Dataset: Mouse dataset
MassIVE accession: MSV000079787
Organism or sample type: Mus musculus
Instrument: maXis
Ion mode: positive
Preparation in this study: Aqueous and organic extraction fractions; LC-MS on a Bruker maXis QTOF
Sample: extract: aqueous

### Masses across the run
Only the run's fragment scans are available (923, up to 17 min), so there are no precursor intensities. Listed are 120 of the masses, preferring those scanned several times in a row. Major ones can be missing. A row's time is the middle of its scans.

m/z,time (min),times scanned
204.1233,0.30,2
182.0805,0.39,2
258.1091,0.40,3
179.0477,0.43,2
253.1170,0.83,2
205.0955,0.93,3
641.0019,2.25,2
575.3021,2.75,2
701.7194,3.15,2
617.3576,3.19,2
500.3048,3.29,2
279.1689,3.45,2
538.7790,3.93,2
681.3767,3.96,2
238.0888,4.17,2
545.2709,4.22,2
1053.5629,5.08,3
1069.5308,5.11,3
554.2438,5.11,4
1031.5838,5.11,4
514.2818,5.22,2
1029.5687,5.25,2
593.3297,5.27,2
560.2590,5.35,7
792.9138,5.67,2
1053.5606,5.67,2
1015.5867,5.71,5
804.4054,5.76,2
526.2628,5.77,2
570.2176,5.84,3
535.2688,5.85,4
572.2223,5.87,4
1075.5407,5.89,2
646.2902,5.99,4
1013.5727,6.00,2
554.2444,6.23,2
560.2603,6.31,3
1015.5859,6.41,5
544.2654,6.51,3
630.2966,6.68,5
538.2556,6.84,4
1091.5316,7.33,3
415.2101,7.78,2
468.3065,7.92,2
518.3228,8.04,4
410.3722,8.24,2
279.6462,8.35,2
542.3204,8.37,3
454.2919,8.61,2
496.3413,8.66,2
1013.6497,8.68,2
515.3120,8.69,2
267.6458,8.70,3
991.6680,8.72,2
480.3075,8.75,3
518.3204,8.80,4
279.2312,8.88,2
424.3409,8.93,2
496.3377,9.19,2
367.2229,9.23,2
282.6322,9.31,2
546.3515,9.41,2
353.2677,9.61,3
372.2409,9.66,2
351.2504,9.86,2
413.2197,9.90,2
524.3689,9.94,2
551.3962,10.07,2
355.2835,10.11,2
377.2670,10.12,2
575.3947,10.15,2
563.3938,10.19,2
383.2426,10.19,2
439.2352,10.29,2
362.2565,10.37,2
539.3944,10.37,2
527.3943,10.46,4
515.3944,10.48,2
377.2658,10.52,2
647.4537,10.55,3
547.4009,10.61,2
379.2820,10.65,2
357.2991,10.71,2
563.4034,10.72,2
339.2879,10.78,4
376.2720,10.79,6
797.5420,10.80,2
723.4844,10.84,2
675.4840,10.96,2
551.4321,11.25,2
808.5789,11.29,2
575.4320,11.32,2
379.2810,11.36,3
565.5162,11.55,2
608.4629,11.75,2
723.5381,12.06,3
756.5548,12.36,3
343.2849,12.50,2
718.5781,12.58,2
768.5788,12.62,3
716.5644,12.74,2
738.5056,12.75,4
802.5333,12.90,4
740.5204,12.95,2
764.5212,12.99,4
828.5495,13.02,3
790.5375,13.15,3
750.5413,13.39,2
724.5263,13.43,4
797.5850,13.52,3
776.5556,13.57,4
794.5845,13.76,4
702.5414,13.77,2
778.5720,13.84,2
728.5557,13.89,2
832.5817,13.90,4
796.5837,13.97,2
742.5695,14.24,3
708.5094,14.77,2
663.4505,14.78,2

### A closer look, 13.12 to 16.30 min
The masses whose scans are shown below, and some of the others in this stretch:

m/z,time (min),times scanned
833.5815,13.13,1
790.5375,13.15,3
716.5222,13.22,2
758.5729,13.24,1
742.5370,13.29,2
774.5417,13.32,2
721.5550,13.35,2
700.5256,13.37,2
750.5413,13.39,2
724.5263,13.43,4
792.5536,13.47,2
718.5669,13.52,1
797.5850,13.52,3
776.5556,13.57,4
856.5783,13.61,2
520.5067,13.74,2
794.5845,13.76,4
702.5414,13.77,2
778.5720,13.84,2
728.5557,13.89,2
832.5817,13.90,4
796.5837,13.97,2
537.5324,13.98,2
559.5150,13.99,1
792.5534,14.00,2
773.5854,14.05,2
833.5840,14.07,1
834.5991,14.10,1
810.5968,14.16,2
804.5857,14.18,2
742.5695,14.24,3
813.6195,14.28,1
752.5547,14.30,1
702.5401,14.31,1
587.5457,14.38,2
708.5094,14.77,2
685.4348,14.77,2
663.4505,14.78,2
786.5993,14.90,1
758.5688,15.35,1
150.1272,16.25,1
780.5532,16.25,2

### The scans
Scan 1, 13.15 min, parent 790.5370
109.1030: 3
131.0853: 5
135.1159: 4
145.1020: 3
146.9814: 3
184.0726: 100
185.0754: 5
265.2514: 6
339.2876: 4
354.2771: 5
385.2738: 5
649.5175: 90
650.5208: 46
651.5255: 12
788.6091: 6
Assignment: The ion is C45H77NO8P+.
Fragment ions: 131.0853: C10H11+; 184.0726: C5H15NO4P+; 265.2514: C18H33O+; 385.2738: C25H37O3+; 649.5175: C43H69O4+

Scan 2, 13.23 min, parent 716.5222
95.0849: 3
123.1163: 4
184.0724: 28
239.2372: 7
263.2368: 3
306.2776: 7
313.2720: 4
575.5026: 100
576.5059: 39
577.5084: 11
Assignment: The ion is C39H75NO8P+.
Fragment ions: 184.0724: C5H15NO4P+; 239.2372: C16H31O+; 306.2776: C20H36NO+; 575.5026: C37H67O4+

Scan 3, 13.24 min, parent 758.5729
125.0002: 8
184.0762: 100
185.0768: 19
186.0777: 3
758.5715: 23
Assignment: [M+H]+ of PC 34:2, C42H80NO8P.
Fragment ions: 125.0002: C2H6O4P+; 184.0762: C12H10NO+; 758.5715: C42H81NO8P+ precursor

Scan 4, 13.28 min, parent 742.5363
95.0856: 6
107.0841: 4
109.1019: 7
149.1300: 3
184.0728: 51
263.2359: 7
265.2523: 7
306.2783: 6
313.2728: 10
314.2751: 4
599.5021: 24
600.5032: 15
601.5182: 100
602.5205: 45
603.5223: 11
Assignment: The ion is C41H77NO8P+.
Fragment ions: 95.0856: C7H11+; 184.0728: C5H15NO4P+; 263.2359: C18H31O+; 265.2523: C18H33O+; 306.2783: C20H36NO+; 313.2728: C19H37O3+; 599.5021: C39H67O4+; 601.5182: C39H69O4+

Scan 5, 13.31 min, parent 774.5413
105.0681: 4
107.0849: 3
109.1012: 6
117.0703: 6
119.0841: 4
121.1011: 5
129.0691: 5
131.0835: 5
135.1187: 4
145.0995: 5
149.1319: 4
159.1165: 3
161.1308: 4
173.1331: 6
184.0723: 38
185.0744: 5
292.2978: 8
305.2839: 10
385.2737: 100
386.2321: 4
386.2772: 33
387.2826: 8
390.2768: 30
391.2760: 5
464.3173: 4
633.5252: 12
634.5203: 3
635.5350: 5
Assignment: The ion is C45H77NO7P+.
Fragment ions: 109.1012: C8H13+; 117.0703: C9H9+; 119.0841: C9H11+; 121.1011: C9H13+; 129.0691: C10H9+; 173.1331: C13H17+; 184.0723: C5H15NO4P+; 292.2978: C20H38N+; 305.2839: C21H37O+; 385.2737: C25H37O3+; 464.3173: C30H42NO3+; 633.5252: C43H69O3+; 635.5350: C43H71O3+

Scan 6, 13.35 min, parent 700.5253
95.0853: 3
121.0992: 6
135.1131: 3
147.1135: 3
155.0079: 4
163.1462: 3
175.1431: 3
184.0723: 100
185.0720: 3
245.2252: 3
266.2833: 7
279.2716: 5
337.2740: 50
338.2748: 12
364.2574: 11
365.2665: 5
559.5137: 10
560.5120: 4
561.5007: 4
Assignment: The ion is C39H75NO7P+.
Fragment ions: 184.0723: C5H15NO4P+; 266.2833: C18H36N+; 337.2740: C21H37O3+; 364.2574: C22H36O4+•; 365.2665: C22H37O4+; 560.5120: C33H71NO3P+

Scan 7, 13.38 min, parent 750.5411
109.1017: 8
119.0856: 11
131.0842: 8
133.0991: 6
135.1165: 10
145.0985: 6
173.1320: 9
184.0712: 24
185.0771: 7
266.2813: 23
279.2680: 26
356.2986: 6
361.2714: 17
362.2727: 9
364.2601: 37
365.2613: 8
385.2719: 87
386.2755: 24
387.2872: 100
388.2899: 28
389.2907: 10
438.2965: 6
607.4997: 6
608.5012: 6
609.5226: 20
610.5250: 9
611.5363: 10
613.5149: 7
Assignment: The ion is C43H77NO7P+. Class: Glycerophospholipids.
Fragment ions: 109.1017: C8H13+; 119.0856: C9H11+; 131.0842: C10H11+; 135.1165: C10H15+; 173.1320: C13H17+; 279.2680: C19H35O+; 361.2714: C23H37O3+; 387.2872: C25H39O3+; 438.2965: C21H45NO6P+; 609.5226: C41H69O3+; 611.5363: C41H71O3+; 613.5149: C40H69O4+

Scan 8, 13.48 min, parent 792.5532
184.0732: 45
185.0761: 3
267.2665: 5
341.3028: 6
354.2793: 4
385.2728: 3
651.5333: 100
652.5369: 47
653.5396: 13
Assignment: The ion is C45H79NO8P+.
Fragment ions: 184.0732: C5H15NO4P+; 267.2665: C18H35O+; 341.3028: C21H41O3+; 354.2793: C24H36NO+; 651.5333: C43H71O4+

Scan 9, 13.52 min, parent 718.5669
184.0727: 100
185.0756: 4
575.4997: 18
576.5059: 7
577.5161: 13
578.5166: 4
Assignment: Likely formula C40H80NO7P ([M+H]+, ion C40H81NO7P+).
Fragment ions: 184.0727: C5H15NO4P+; 575.4997: C37H67O4+; 577.5161: C37H69O4+

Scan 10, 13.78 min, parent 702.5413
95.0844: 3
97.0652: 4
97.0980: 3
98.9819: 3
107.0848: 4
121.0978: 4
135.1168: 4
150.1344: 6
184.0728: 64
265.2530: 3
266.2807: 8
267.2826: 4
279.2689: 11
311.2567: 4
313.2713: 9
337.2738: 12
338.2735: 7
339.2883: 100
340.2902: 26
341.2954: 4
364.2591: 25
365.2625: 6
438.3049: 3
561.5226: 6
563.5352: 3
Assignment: The ion is C39H77NO7P+.
Fragment ions: 184.0728: C5H15NO4P+; 279.2689: C19H35O+; 311.2567: C19H35O3+; 313.2713: C19H37O3+; 337.2738: C21H37O3+; 339.2883: C21H39O3+; 364.2591: C18H39NO4P+; 561.5226: C37H69O3+

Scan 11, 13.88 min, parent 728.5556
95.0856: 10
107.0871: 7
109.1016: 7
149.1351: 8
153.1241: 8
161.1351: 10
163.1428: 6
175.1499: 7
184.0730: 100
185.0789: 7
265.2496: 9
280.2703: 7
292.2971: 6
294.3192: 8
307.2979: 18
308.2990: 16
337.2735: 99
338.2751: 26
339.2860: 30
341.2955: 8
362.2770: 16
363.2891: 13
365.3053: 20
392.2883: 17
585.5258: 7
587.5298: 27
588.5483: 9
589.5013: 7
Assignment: The ion is C41H79NO7P+.
Fragment ions: 95.0856: C7H11+; 109.1016: C8H13+; 184.0730: C5H15NO4P+; 292.2971: C20H38N+; 307.2979: C21H39O+; 337.2735: C21H37O3+; 339.2860: C21H39O3+; 363.2891: C23H39O3+; 365.3053: C23H41O3+; 392.2883: C24H40O4+•; 585.5258: C39H69O3+; 588.5483: C35H75NO3P+

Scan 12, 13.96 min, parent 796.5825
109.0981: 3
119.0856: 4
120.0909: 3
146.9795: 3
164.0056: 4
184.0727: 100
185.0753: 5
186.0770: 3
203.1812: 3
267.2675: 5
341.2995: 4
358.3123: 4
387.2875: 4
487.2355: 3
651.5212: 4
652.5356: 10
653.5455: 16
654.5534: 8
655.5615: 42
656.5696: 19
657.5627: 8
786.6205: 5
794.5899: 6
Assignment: The ion is C45H83NO8P+. Class: Glycerophospholipids.
Fragment ions: 119.0856: C9H11+; 184.0727: C5H15NO4P+; 267.2675: C18H35O+; 654.5534: C39H77NO4P+; 655.5615: C43H75O4+; 656.5696: C39H79NO4P+

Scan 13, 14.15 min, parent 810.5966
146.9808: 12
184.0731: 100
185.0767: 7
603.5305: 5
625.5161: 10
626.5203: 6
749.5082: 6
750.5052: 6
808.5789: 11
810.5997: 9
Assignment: Likely formula C46H84NO8P ([M+H]+, ion C46H85NO8P+).
Fragment ions: 184.0731: C5H15NO4P+; 603.5305: C39H71O4+; 810.5997: C46H85NO8P+ precursor

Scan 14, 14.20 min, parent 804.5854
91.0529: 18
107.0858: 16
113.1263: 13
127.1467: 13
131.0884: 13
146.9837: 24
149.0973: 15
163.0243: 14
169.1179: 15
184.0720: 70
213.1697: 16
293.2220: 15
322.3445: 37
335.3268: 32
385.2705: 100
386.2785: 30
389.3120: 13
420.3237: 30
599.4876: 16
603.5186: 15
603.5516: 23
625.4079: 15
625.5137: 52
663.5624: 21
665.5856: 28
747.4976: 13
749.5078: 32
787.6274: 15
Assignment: The ion is C47H83NO7P+.
Fragment ions: 91.0529: C7H7+; 107.0858: C8H11+; 127.1467: C9H19+; 146.9837: C4H4O4P+; 184.0720: C5H15NO4P+; 293.2220: C15H34O3P+; 322.3445: C22H44N+; 386.2785: C21H41NO3P+; 625.4079: C34H60NO7P+•; 665.5856: C45H77O3+

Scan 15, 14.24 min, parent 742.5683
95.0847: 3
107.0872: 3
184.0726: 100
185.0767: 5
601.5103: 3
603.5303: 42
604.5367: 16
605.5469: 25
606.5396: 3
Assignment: Lipid: PC O-34:3 (C42H80NO7P, [M+H]+). Only the total of carbons and double bonds is known.
Fragment ions: 184.0726: C5H15NO4P+; 603.5303: C39H71O4+; 604.5367: C39H72O4+•; 605.5469: C39H73O4+

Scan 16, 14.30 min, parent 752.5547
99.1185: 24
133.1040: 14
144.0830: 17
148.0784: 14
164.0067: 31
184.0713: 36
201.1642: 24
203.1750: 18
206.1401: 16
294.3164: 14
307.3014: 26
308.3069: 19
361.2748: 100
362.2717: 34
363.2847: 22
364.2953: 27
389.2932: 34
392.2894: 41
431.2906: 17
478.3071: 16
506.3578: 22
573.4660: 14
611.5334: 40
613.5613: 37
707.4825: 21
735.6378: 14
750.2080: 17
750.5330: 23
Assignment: Ion formula probably C43H79NO7P+.

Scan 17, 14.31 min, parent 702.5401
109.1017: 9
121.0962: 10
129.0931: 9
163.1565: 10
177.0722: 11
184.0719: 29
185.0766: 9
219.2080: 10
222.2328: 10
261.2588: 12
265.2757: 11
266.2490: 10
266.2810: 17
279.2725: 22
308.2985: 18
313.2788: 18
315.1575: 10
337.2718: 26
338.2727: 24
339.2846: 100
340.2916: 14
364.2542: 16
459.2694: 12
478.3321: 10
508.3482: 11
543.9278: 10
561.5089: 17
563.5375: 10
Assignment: The ion is C39H77NO7P+. A better scan would help confirm this.

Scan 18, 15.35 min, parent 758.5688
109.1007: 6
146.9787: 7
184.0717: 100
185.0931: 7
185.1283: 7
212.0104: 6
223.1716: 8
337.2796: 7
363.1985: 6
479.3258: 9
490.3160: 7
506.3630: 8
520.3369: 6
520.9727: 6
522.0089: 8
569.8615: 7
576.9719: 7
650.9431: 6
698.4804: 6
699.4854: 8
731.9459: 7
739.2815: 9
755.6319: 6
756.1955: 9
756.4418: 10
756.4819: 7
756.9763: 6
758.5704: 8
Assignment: [M+H]+ of PC 34:2, C42H80NO8P.
Fragment ions: 109.1007: C8H13+; 184.0717: C5H15NO4P+; 185.0931: C6H18O4P+; 212.0104: C8H7NO4P+; 520.3369: C26H51NO7P+; 758.5704: C42H81NO8P+ precursor

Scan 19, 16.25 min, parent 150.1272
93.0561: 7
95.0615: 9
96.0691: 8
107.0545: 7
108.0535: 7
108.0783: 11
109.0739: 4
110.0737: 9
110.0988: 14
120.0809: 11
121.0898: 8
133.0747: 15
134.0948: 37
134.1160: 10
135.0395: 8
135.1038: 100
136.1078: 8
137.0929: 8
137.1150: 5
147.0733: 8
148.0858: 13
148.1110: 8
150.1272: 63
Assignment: The ion is C10H16N+.
Fragment ions: 120.0809: C8H10N+ (C2H6 lost); 135.1038: C9H13N+•; 150.1272: C10H16N+ precursor

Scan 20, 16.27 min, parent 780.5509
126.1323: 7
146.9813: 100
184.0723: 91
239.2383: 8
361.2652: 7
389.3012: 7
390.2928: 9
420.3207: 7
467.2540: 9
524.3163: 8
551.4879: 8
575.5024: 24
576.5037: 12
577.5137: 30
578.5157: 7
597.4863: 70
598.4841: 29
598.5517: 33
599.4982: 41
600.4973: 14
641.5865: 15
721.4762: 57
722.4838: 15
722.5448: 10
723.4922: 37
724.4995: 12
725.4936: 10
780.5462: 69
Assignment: Ion formula probably C44H79NO8P+. Class: Glycerophospholipids.
Fragment ions: 184.0723: C5H15NO4P+; 389.3012: C25H41O3+; 420.3207: C22H47NO4P+; 467.2540: C25H40O6P+; 575.5024: C37H67O4+; 577.5137: C37H69O4+; 598.4841: C38H64NO4+; 598.5517: C40H72NO2+; 599.4982: C39H67O4+; 600.4973: C38H66NO4+; 641.5865: C43H77O3+; 721.4762: C41H70O8P+ (C3H9N lost); 722.4838: C41H71O8P+•; 722.5448: C42H77NO6P+ (C2H2O2 lost); 723.4922: C41H72O8P+ (C3H7N lost); 780.5462: C44H79NO8P+ precursor

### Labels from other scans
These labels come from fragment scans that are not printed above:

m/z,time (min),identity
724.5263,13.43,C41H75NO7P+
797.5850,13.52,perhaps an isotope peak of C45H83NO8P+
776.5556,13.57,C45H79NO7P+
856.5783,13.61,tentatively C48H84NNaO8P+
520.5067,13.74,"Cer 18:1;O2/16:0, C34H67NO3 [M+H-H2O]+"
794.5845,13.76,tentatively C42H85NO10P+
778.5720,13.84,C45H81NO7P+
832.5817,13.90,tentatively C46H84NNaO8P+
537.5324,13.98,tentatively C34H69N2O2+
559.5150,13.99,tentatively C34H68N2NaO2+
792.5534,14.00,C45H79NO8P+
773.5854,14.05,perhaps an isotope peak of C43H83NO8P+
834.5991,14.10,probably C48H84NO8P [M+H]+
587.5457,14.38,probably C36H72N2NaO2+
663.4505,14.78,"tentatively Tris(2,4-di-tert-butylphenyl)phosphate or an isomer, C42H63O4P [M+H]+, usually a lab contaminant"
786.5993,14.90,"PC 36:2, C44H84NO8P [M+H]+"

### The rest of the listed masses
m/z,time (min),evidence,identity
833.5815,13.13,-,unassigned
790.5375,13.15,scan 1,C45H77NO8P+
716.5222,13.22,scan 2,C39H75NO8P+
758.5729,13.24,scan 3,"PC 34:2, C42H80NO8P [M+H]+"
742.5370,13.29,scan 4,C41H77NO8P+
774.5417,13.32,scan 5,C45H77NO7P+
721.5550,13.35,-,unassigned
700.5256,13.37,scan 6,C39H75NO7P+
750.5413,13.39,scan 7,C43H77NO7P+
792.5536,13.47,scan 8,C45H79NO8P+
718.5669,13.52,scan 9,probably C40H80NO7P [M+H]+
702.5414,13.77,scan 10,C39H77NO7P+
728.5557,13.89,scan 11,C41H79NO7P+
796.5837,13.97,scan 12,C45H83NO8P+
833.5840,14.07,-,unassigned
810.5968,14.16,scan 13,probably C46H84NO8P [M+H]+
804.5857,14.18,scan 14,C47H83NO7P+
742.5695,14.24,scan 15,"PC O-34:3, C42H80NO7P [M+H]+"
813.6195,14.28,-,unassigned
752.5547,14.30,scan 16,tentatively C43H79NO7P+
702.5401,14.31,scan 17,probably C39H77NO7P+
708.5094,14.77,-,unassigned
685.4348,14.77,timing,"probably [M+Na]+ of the molecule that gives 663.4505 (tentatively Tris(2,4-di-tert-butylphenyl)phosphate or an isomer), usually a lab contaminant"
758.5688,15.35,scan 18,"PC 34:2, C42H80NO8P [M+H]+"
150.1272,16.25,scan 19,C10H16N+
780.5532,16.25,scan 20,tentatively C44H79NO8P+

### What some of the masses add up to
- At 14.78 min, 2 masses probably come from one molecule, tentatively Tris(2,4-di-tert-butylphenyl)phosphate or an isomer (C42H63O4P), usually a lab contaminant: 663.4505 [M+H]+ and 685.4348 [M+Na]+.